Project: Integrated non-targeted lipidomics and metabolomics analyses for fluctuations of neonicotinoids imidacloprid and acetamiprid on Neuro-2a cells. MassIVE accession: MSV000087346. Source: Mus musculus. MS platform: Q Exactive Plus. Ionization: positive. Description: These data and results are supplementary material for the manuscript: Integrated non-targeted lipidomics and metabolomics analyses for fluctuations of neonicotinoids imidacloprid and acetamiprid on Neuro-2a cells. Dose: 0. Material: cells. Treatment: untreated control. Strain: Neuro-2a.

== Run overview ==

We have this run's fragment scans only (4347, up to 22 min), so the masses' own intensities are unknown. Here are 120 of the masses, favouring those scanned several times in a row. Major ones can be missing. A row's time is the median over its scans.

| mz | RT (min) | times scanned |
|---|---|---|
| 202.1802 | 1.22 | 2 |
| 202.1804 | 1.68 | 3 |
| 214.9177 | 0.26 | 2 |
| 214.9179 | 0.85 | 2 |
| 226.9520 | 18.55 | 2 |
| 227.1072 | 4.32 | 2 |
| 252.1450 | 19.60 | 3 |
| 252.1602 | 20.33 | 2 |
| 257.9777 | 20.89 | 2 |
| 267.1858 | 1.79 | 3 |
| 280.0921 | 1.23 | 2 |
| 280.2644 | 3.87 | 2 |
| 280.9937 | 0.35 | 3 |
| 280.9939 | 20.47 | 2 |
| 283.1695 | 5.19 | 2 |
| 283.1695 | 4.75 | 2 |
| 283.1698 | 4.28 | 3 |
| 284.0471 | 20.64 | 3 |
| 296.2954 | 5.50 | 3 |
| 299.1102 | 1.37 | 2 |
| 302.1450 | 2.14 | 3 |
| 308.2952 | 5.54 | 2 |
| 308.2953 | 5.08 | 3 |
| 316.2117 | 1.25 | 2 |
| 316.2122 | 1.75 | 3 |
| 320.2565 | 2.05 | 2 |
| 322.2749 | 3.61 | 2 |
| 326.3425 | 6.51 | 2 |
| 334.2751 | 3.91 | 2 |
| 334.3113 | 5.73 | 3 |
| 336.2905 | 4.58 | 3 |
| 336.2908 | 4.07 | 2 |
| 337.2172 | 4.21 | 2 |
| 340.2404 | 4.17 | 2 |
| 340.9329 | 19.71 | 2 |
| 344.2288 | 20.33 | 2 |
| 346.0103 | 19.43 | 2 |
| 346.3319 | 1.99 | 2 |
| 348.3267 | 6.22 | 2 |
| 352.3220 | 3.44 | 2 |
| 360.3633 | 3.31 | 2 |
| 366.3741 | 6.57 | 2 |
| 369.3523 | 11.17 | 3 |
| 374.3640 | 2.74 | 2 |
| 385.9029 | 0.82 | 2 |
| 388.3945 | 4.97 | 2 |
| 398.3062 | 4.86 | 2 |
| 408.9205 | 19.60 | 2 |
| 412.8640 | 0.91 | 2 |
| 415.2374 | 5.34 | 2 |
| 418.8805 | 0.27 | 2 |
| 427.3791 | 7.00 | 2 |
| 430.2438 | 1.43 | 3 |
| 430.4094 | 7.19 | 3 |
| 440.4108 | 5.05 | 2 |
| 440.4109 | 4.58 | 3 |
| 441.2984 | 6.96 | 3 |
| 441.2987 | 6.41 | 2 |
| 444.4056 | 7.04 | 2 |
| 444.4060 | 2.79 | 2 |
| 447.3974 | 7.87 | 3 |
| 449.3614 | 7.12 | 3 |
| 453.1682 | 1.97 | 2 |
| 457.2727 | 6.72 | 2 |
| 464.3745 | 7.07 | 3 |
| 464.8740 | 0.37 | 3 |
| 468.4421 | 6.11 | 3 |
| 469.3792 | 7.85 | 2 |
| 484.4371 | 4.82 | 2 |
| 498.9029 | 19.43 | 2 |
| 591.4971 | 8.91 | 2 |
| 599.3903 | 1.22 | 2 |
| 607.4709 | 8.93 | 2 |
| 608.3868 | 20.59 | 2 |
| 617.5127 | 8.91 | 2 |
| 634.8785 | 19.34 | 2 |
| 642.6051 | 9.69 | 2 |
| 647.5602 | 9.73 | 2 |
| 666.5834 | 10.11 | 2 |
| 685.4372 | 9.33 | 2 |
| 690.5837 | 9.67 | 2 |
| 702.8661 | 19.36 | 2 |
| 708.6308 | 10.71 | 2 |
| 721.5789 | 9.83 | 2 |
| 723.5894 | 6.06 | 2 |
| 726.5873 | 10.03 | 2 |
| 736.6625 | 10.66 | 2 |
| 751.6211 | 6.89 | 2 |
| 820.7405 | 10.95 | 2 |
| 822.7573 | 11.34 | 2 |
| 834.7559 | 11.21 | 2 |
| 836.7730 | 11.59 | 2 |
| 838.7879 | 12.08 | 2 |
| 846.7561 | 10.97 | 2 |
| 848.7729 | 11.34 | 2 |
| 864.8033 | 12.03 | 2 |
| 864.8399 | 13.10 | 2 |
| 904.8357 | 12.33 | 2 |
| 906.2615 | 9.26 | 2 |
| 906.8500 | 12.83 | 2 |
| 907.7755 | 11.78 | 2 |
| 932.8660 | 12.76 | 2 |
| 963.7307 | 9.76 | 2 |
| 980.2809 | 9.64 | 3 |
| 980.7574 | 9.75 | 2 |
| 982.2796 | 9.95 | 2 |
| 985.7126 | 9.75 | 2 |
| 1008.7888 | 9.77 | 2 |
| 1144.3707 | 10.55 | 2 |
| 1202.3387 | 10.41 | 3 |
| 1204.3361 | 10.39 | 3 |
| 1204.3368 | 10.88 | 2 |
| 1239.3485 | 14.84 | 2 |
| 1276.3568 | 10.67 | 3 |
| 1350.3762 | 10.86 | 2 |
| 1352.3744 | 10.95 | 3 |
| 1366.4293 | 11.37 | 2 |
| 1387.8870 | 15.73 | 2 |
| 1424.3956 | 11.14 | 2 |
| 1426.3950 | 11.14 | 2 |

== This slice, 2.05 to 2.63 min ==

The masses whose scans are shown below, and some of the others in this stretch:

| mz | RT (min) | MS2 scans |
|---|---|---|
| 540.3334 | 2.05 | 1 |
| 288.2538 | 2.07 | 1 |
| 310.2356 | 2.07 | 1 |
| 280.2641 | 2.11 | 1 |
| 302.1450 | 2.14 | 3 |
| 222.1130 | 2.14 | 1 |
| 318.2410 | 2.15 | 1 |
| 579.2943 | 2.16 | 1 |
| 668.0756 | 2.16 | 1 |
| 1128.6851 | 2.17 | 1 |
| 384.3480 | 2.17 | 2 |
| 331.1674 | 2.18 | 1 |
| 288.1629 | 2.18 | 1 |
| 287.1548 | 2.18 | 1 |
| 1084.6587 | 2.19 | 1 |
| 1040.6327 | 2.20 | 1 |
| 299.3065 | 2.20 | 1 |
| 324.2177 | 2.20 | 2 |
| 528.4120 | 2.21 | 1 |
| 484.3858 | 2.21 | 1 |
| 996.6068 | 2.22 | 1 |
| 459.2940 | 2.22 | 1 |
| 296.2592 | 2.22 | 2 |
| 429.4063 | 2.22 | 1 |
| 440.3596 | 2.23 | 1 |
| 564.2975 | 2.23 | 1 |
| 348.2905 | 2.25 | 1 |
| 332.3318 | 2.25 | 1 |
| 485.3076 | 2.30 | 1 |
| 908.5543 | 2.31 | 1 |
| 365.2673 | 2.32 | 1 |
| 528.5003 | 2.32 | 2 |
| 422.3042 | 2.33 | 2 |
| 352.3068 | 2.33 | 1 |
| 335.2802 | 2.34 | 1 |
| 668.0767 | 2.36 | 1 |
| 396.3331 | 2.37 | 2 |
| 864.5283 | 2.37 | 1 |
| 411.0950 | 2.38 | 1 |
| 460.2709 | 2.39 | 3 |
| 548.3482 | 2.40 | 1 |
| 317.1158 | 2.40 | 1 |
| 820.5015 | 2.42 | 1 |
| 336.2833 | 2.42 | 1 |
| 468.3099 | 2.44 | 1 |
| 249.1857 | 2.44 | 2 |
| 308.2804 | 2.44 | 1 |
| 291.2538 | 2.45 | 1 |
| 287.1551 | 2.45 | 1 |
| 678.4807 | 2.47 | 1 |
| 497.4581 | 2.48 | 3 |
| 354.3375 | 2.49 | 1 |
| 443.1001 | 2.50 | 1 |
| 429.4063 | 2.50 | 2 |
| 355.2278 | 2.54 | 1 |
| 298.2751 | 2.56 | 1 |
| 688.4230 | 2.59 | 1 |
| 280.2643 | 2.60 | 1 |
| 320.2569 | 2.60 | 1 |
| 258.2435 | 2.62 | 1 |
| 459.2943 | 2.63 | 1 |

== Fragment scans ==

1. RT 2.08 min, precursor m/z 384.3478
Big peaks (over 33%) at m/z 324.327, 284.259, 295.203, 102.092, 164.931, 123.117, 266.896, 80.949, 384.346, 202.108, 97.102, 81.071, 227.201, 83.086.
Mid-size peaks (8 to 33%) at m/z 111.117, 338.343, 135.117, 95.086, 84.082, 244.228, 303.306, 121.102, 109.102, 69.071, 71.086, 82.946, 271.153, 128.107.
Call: Composition C23H46NO3+; not identified further. (p = 0.95).
Annotated peaks: m/z 69.071 C5H9+ | m/z 71.086 C5H11+ | m/z 81.071 C6H9+ | m/z 83.086 C6H11+ | m/z 84.082 C5H10N+ | m/z 95.086 C7H11+ | m/z 97.102 C7H13+ | m/z 102.092 C5H12NO+ | m/z 109.102 C8H13+ | m/z 111.117 C8H15+ | m/z 121.102 C9H13+ | m/z 128.107 C7H14NO+ | m/z 135.117 C10H15+ | m/z 227.201 C14H27O2+ | m/z 244.228 C14H30NO2+ | m/z 284.259 C17H34NO2+ | m/z 303.306 C22H39+ | m/z 324.327 C21H42NO+ loss of C2H4O2 | m/z 338.343 C22H44NO+ loss of CH2O2 | m/z 384.346 C23H46NO3+ precursor

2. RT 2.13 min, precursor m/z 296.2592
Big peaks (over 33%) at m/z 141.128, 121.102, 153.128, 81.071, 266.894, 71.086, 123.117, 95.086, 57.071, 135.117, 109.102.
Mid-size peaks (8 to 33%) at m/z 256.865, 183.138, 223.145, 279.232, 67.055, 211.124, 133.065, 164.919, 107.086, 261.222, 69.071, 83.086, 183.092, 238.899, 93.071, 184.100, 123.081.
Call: Composition C18H34NO2+; not identified further. (p = 0.95).
Annotated peaks: m/z 57.071 C4H9+ | m/z 67.055 C5H7+ | m/z 69.071 C5H9+ | m/z 71.086 C5H11+ | m/z 81.071 C6H9+ | m/z 83.086 C6H11+ | m/z 93.071 C7H9+ | m/z 95.086 C7H11+ | m/z 107.086 C8H11+ | m/z 109.102 C8H13+ | m/z 121.102 C9H13+ | m/z 123.081 C8H11O+ | m/z 133.065 C9H9O+ | m/z 135.117 C10H15+ | m/z 141.128 C9H17O+ | m/z 153.128 C10H17O+ | m/z 183.138 C11H19O2+ | m/z 261.222 C18H29O+ loss of H2O + NH3 | m/z 279.232 C18H31O2+ loss of NH3

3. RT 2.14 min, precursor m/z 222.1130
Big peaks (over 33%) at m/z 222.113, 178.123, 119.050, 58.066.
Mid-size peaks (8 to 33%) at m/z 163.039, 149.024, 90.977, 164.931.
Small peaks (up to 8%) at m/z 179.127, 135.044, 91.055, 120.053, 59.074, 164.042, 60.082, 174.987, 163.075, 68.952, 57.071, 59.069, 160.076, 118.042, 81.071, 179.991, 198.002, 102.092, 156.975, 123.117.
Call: Composition C12H16NO3+; not identified further. (p = 1.00).
Ranked candidates for C12H16NO3 [M]+: C[N+](C)(C)CC(=O)c1ccc(C(=O)O)cc1 (in silico) (0.09) | C[N+](C)(C)C(C(=O)O)C(=O)c1ccccc1 (in silico) (0.07) | something else (0.84)
Annotated peaks: m/z 58.066 C3H8N+ | m/z 91.055 C7H7+ | m/z 119.050 C8H7O+ | m/z 135.044 C8H7O2+ loss of C4H9NO | m/z 149.024 C8H5O3+ loss of C4H11N | m/z 163.039 C9H7O3+ loss of C3H9N | m/z 178.123 C11H16NO+ loss of CO2 | m/z 222.113 C12H16NO3+ precursor

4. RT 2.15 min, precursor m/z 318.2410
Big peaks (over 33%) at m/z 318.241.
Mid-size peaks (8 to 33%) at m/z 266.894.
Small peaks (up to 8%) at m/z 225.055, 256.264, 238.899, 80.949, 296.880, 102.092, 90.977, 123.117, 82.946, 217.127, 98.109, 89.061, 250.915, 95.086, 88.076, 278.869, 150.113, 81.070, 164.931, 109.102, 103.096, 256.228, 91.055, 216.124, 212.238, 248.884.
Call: Composition C18H33NNaO2+; not identified further. Another ion of the same compound would help confirm this.

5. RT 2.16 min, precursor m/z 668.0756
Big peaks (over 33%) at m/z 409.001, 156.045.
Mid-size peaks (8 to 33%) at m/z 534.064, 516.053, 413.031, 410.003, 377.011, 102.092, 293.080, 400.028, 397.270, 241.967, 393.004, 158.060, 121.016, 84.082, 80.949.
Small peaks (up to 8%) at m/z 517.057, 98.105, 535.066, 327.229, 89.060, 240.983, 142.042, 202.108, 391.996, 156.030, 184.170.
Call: Fragments with one fitting formula: 102.092 C5H12NO+, 89.060 C4H9O2+, 84.082 C5H10N+. No confident formula. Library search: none.

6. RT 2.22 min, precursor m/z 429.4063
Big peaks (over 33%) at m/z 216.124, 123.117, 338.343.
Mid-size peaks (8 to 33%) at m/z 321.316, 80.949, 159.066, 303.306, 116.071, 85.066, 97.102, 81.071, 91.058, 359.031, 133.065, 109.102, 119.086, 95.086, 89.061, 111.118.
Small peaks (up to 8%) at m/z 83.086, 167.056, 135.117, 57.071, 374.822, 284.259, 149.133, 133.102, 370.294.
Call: Precursor loses C3H9NO2 to 338.343. Fragments with one fitting formula: 149.133 C11H17+, 135.117 C10H15+, 133.102 C10H13+, 119.086 C9H11+, 116.071 C5H10NO2+, 111.118 C8H15+, 109.102 C8H13+, 97.102 C7H13+, 95.086 C7H11+, 89.061 C4H9O2+, 85.066 C5H9O+, 83.086 C6H11+, 81.071 C6H9+, 57.071 C4H9+. No confident formula. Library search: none.

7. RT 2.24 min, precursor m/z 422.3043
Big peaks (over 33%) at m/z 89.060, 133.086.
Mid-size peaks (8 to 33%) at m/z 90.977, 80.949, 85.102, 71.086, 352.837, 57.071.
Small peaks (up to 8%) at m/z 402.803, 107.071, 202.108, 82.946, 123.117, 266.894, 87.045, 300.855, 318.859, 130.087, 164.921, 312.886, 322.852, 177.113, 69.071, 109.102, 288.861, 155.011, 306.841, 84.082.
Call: Best ion formula, uncertain: C23H45KNO3+. Another ion of the same compound would help confirm this. (p = 0.83).
Annotated peaks: m/z 57.071 C4H9+ | m/z 71.086 C5H11+ | m/z 85.102 C6H13+ | m/z 87.045 C4H7O2+ | m/z 107.071 C4H11O3+ | m/z 130.087 C6H12NO2+

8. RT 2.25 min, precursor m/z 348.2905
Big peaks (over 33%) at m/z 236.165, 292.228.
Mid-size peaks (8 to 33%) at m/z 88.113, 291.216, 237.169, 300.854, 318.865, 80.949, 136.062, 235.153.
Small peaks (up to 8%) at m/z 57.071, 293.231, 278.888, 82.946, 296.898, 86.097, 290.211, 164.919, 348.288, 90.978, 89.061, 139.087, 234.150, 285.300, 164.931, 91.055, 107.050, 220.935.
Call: Composition C22H38NO2+; not identified further. (p = 0.98).
Annotated peaks: m/z 57.071 C4H9+ | m/z 86.097 C5H12N+ | m/z 88.113 C5H14N+ | m/z 236.165 C14H22NO2+ | m/z 292.228 C18H30NO2+ loss of C4H8 | m/z 348.288 C22H38NO2+ precursor

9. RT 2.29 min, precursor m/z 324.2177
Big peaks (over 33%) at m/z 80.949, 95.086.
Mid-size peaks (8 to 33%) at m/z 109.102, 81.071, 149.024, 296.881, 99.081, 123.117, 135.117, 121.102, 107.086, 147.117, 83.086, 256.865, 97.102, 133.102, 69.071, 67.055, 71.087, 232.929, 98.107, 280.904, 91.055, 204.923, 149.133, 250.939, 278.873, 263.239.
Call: Best ion formula, uncertain: C18H30NO4+. (p = 0.60).
Annotated peaks: m/z 67.055 C5H7+ | m/z 69.071 C5H9+ | m/z 71.087 C5H11+ | m/z 81.071 C6H9+ | m/z 83.086 C6H11+ | m/z 91.055 C7H7+ | m/z 95.086 C7H11+ | m/z 97.102 C7H13+ | m/z 99.081 C6H11O+ | m/z 107.086 C8H11+ | m/z 109.102 C8H13+ | m/z 121.102 C9H13+ | m/z 133.102 C10H13+ | m/z 135.117 C10H15+ | m/z 147.117 C11H15+ | m/z 149.024 C8H5O3+ | m/z 149.133 C11H17+

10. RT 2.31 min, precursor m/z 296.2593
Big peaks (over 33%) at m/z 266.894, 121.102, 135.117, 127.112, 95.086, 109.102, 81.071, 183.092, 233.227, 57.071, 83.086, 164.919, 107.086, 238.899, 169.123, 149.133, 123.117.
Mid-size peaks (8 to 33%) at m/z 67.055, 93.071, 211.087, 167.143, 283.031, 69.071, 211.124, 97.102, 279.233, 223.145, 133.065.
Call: Best ion formula, uncertain: C18H34NO2+. (p = 0.82).
Annotated peaks: m/z 57.071 C4H9+ | m/z 67.055 C5H7+ | m/z 69.071 C5H9+ | m/z 81.071 C6H9+ | m/z 83.086 C6H11+ | m/z 93.071 C7H9+ | m/z 95.086 C7H11+ | m/z 97.102 C7H13+ | m/z 107.086 C8H11+ | m/z 109.102 C8H13+ | m/z 121.102 C9H13+ | m/z 127.112 C8H15O+ | m/z 133.065 C9H9O+ | m/z 135.117 C10H15+ | m/z 149.133 C11H17+ | m/z 167.143 C11H19O+ | m/z 169.123 C10H17O2+ | m/z 233.227 C17H29+ loss of CH5NO2 | m/z 279.233 C18H31O2+ loss of NH3

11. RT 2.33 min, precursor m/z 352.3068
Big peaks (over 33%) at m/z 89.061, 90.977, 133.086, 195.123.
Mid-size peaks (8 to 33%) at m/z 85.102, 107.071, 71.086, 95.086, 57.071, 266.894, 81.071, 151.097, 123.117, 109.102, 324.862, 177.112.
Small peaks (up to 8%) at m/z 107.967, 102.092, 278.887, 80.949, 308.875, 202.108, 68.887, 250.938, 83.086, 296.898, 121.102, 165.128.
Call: Likely formula C18H38O5 ([M+NH4]+, ion C18H42NO5+). (p = 0.94).
Ranked candidates for C18H38O5 [M+NH4]+: 2-[2-[2-(2-decoxyethoxy)ethoxy]ethoxy]ethanol, CCCCCCCCCCOCCOCCOCCOCCO (0.32) | 2-[2-[2-(2-decan-2-yloxyethoxy)ethoxy]ethoxy]ethanol, CCCCCCCCC(C)OCCOCCOCCOCCO (0.18) | something else (0.50)
Annotated peaks: m/z 57.071 C4H9+ | m/z 71.086 C5H11+ | m/z 81.071 C6H9+ | m/z 83.086 C6H11+ | m/z 85.102 C6H13+ | m/z 95.086 C7H11+ | m/z 107.071 C4H11O3+ | m/z 109.102 C8H13+ | m/z 121.102 C9H13+ | m/z 151.097 C6H15O4+ | m/z 165.128 C11H17O+ | m/z 195.123 C8H19O5+

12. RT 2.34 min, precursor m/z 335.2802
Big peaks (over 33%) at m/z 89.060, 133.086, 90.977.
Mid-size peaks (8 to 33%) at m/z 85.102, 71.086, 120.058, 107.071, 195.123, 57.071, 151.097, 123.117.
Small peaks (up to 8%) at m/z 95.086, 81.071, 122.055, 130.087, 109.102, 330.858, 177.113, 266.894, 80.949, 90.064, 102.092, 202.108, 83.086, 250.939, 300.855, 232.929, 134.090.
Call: Appears at about the same time as scan 11, and together they fit one molecule, C18H38O5, as [M+NH4]+ there and [M+H]+ here. Tentatively 2-[2-[2-(2-decoxyethoxy)ethoxy]ethoxy]ethanol, CCCCCCCCCCOCCOCCOCCOCCO or a related isomer (C18H38O5, [M+H]+). (p = 0.65). Class: Organooxygen compounds.
Annotated peaks: m/z 57.071 C4H9+ | m/z 71.086 C5H11+ | m/z 81.071 C6H9+ | m/z 85.102 C6H13+ | m/z 95.086 C7H11+ | m/z 107.071 C4H11O3+ | m/z 109.102 C8H13+ | m/z 151.097 C6H15O4+ | m/z 195.123 C8H19O5+

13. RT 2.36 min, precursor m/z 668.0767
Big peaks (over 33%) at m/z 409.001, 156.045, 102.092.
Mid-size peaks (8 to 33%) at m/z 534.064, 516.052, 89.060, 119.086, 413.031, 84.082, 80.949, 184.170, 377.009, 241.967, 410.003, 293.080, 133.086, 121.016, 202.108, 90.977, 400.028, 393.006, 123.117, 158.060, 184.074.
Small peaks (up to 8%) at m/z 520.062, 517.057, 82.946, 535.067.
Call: Fragments with one fitting formula: 133.086 C6H13O3+, 119.086 C9H11+, 102.092 C5H12NO+, 89.060 C4H9O2+, 84.082 C5H10N+. Often a marker: 89.060 (polyethylene glycol unit), 84.082 (lysine or pipecolate immonium); isomers are possible. No confident formula. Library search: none.

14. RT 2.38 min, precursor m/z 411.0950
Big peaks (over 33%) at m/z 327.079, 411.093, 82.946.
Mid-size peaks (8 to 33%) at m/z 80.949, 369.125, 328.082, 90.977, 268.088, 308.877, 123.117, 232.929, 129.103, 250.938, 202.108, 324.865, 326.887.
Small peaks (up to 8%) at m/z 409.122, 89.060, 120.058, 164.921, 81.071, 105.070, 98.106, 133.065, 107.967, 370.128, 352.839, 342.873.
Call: Fragments with one fitting formula: 89.060 C4H9O2+. No confident formula. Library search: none.

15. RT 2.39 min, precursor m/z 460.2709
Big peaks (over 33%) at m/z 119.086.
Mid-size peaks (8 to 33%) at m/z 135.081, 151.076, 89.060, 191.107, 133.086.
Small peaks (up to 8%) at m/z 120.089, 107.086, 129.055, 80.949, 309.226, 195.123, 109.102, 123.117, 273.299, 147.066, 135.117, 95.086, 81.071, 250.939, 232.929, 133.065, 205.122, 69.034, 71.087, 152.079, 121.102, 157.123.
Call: Candidate ion formulas, none certain: C26H38NO6+, score 0.73. Assuming C26H38NO6+: fragment formulas: 191.107 C12H15O2+, 151.076 C9H11O2+, 135.081 C9H11O+, 129.055 C6H9O3+, 119.086 C9H11+, 107.086 C8H11+. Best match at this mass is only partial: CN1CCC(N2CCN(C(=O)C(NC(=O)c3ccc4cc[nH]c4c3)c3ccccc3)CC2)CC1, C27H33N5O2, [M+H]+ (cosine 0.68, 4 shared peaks).

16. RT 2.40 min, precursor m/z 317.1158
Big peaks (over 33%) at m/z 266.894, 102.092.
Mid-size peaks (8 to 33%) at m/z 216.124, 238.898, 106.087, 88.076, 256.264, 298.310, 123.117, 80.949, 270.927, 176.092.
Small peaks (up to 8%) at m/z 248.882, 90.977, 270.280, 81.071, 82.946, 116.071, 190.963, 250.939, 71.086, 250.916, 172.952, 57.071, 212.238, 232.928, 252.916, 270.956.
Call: Fragments with one fitting formula: 116.071 C5H10NO2+, 106.087 C4H12NO2+, 102.092 C5H12NO+, 88.076 C4H10NO+, 81.071 C6H9+. No confident formula. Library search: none.

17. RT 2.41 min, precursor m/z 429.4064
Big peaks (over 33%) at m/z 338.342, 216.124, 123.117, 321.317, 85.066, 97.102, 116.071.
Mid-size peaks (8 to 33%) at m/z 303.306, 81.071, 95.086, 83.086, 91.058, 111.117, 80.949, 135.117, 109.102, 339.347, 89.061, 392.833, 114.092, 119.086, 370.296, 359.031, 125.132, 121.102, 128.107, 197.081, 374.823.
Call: Best ion formula, uncertain: C25H53N2O3+. A better scan would help confirm this. (p = 0.72).
Annotated peaks: m/z 81.071 C6H9+ | m/z 83.086 C6H11+ | m/z 85.066 C5H9O+ | m/z 95.086 C7H11+ | m/z 97.102 C7H13+ | m/z 109.102 C8H13+ | m/z 111.117 C8H15+ | m/z 114.092 C6H12NO+ | m/z 116.071 C5H10NO2+ | m/z 119.086 C9H11+ | m/z 121.102 C9H13+ | m/z 125.132 C9H17+ | m/z 128.107 C7H14NO+ | m/z 135.117 C10H15+ | m/z 303.306 C22H39+ | m/z 321.317 C22H41O+ | m/z 338.342 C22H44NO+ loss of C3H9NO2

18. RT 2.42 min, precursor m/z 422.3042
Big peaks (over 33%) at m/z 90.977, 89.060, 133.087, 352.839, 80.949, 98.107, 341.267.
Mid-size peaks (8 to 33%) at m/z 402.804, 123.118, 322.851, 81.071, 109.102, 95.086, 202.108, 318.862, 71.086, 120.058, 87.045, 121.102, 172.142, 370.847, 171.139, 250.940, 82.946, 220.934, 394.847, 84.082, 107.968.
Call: Best ion formula, uncertain: C23H45KNO3+. Another ion of the same compound would help confirm this. Some main peaks are unassigned, so the spectrum may be mixed.

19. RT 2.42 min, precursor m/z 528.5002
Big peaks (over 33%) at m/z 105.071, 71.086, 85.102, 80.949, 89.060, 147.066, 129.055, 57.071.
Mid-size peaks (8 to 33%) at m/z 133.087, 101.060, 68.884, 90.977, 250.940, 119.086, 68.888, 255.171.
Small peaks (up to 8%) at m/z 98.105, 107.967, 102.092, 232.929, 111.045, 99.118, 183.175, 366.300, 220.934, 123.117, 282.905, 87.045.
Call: Fragments with one fitting formula: 133.087 C6H13O3+, 119.086 C9H11+, 111.045 C6H7O2+, 105.071 C8H9+, 102.092 C5H12NO+, 101.060 C5H9O2+, 99.118 C7H15+, 89.060 C4H9O2+, 87.045 C4H7O2+, 85.102 C6H13+, 71.086 C5H11+, 57.071 C4H9+. Often a marker: 133.087 (polyethylene glycol unit), 89.060 (polyethylene glycol unit); isomers are possible. No confident formula. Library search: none.

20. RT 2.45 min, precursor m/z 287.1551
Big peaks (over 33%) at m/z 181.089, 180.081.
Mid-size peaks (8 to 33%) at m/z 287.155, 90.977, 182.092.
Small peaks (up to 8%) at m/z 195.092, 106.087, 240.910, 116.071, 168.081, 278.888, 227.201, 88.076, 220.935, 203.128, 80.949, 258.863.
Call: Likely formula C20H18N2 ([M+H]+, ion C20H19N2+). (p = 0.86).
Annotated peaks: m/z 180.081 C13H10N+ | m/z 181.089 C13H11N+• | m/z 195.092 C13H11N2+ loss of C7H8 | m/z 287.155 C20H19N2+ precursor

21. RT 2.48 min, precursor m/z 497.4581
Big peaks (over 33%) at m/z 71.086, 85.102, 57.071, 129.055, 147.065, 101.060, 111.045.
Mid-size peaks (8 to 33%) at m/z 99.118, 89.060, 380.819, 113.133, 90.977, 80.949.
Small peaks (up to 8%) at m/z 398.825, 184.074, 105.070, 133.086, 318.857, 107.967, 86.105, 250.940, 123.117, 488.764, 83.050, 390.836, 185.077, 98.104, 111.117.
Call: Candidate ion formulas, none certain: C31H61O4+, score 0.90. If right, neutral C31H60O4, [M+H]+. Assuming C31H61O4+: assigned ions: 147.065 C6H11O4+, 129.055 C6H9O3+, 113.133 C8H17+, 111.045 C6H7O2+, 105.070 C8H9+, 101.060 C5H9O2+, 99.118 C7H15+, 85.102 C6H13+, 83.050 C5H7O+, 71.086 C5H11+, 57.071 C4H9+. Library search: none.

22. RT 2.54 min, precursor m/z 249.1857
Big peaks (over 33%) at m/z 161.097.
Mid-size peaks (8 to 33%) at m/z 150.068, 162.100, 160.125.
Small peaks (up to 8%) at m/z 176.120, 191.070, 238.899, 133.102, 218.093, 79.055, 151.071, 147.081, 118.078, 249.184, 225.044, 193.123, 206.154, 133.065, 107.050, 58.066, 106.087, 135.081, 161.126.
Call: Likely formula C16H24O2 ([M+H]+, ion C16H25O2+). (p = 0.86).
Annotated peaks: m/z 150.068 C9H10O2+• | m/z 161.097 C11H13O+ loss of C5H12O | m/z 249.184 C16H25O2+ precursor

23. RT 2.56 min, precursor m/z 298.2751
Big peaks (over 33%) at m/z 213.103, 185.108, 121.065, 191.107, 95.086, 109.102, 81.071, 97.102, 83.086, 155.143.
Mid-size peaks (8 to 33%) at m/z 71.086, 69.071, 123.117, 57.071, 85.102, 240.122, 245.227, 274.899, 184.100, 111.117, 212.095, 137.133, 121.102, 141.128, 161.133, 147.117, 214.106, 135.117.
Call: Composition C18H36NO2+; not identified further. (p = 0.97).
Annotated peaks: m/z 57.071 C4H9+ | m/z 69.071 C5H9+ | m/z 71.086 C5H11+ | m/z 81.071 C6H9+ | m/z 83.086 C6H11+ | m/z 85.102 C6H13+ | m/z 95.086 C7H11+ | m/z 97.102 C7H13+ | m/z 109.102 C8H13+ | m/z 111.117 C8H15+ | m/z 121.065 C8H9O+ | m/z 121.102 C9H13+ | m/z 135.117 C10H15+ | m/z 137.133 C10H17+ | m/z 141.128 C9H17O+ | m/z 147.117 C11H15+ | m/z 155.143 C10H19O+ | m/z 161.133 C12H17+ | m/z 245.227 C18H29+ loss of 2 H2O + NH3

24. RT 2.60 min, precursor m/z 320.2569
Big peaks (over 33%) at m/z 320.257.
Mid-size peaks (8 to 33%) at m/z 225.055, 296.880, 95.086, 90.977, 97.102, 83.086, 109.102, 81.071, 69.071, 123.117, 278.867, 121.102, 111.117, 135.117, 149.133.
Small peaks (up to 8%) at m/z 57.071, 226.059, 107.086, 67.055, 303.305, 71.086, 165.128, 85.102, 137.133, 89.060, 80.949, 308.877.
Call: Fragments with one fitting formula: 137.133 C10H17+, 135.117 C10H15+, 111.117 C8H15+, 109.102 C8H13+, 107.086 C8H11+, 97.102 C7H13+, 95.086 C7H11+, 89.060 C4H9O2+, 85.102 C6H13+, 83.086 C6H11+, 81.071 C6H9+, 71.086 C5H11+, 69.071 C5H9+, 67.055 C5H7+, 57.071 C4H9+. No confident formula. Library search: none.

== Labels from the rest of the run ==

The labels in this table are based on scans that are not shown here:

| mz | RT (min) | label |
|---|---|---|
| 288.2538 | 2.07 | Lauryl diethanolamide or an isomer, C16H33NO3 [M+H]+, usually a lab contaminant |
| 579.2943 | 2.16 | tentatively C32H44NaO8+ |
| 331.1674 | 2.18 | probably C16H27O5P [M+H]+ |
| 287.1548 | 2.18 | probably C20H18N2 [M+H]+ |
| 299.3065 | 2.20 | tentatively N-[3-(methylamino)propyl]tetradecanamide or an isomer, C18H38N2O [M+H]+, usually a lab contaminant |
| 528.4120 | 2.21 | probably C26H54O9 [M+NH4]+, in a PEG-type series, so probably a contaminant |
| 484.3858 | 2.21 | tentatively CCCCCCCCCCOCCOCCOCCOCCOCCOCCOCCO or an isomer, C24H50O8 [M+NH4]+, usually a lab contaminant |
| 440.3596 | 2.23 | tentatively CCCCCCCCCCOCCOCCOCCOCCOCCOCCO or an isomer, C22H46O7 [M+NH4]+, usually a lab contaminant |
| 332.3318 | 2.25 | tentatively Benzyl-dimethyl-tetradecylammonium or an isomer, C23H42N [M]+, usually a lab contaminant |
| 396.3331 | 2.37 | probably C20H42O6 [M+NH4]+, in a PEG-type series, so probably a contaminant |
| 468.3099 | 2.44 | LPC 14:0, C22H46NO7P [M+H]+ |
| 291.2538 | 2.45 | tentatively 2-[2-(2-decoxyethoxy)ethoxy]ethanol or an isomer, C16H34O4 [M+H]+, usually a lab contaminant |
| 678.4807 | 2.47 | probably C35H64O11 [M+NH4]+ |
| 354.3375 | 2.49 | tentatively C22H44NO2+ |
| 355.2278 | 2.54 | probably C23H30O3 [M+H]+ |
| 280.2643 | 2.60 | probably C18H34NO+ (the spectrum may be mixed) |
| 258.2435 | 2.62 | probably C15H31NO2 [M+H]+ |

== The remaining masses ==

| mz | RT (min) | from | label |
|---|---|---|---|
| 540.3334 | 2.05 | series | probably a PEG-type polymer or detergent, in a series 44.026 Da apart in neutral mass |
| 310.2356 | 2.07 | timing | probably [M+Na]+ of the molecule that gives 288.2538 (Lauryl diethanolamide or an isomer), usually a lab contaminant |
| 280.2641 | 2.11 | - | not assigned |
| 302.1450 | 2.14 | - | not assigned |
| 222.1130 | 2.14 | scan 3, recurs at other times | C12H16NO3+ (perhaps background, or a peak's tail) |
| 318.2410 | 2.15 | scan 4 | probably C18H33NNaO2+ |
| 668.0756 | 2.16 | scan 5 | not assigned |
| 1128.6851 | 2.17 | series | probably a PEG-type polymer or detergent, in a series 44.026 Da apart in neutral mass |
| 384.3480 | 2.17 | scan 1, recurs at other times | C23H46NO3+ (perhaps background, or a peak's tail) |
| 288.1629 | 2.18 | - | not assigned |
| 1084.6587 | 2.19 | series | probably a PEG-type polymer or detergent, in a series 44.026 Da apart in neutral mass |
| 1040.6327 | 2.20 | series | probably a PEG-type polymer or detergent, in a series 44.026 Da apart in neutral mass |
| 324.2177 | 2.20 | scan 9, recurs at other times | tentatively C18H30NO4+ (perhaps background, or a peak's tail) |
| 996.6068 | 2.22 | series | probably a PEG-type polymer or detergent, in a series 44.026 Da apart in neutral mass |
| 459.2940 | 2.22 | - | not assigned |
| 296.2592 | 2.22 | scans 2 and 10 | C18H34NO2+ |
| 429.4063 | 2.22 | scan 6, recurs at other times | not assigned (perhaps background, or a peak's tail) |
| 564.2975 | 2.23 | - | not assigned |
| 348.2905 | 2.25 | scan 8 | C22H38NO2+ |
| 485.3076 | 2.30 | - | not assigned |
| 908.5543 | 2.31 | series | probably a PEG-type polymer or detergent, in a series 44.026 Da apart in neutral mass |
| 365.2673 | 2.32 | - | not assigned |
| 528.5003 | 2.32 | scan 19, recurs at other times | not assigned (perhaps background, or a peak's tail) |
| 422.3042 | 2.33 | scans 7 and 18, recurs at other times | tentatively C23H45KNO3+ (perhaps background, or a peak's tail) |
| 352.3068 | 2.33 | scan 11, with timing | probably [M+NH4]+ of the molecule that gives 335.2802 (C18H38O5), usually a lab contaminant |
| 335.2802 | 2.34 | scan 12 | tentatively 2-[2-[2-(2-decoxyethoxy)ethoxy]ethoxy]ethanol or an isomer, C18H38O5 [M+H]+, usually a lab contaminant |
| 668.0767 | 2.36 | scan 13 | not assigned |
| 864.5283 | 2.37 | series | probably a PEG-type polymer or detergent, in a series 44.026 Da apart in neutral mass |
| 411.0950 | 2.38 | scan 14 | not assigned |
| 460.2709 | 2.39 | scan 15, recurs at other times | not assigned (perhaps background, or a peak's tail) |
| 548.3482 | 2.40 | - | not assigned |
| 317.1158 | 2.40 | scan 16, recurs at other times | not assigned (perhaps background, or a peak's tail) |
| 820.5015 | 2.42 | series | probably a PEG-type polymer or detergent, in a series 44.026 Da apart in neutral mass |
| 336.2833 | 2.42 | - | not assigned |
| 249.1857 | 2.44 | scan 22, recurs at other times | probably C16H24O2 [M+H]+ (perhaps background, or a peak's tail) |
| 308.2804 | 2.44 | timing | probably [M+NH4]+ of the molecule that gives 291.2538 (tentatively 2-[2-(2-decoxyethoxy)ethoxy]ethanol or an isomer), usually a lab contaminant |
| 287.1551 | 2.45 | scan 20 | probably C20H18N2 [M+H]+ |
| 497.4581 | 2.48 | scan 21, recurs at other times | not assigned (perhaps background, or a peak's tail) |
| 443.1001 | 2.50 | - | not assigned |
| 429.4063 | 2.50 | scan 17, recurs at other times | tentatively C25H53N2O3+ (perhaps background, or a peak's tail) |
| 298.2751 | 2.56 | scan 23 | C18H36NO2+ |
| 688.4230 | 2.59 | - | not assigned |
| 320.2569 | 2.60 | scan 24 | not assigned |
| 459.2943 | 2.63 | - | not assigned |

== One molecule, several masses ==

- At 2.07 min, 2 masses probably come from one molecule, Lauryl diethanolamide or an isomer (C16H33NO3), usually a lab contaminant: 288.2538 [M+H]+ and 310.2356 [M+Na]+.
- At 2.34 min, 2 masses probably come from one molecule, tentatively 2-[2-[2-(2-decoxyethoxy)ethoxy]ethoxy]ethanol or an isomer (C18H38O5), usually a lab contaminant: 335.2802 [M+H]+ and 352.3068 [M+NH4]+.
- At 2.45 min, 2 masses probably come from one molecule, tentatively 2-[2-(2-decoxyethoxy)ethoxy]ethanol or an isomer (C16H34O4), usually a lab contaminant: 291.2538 [M+H]+ and 308.2804 [M+NH4]+.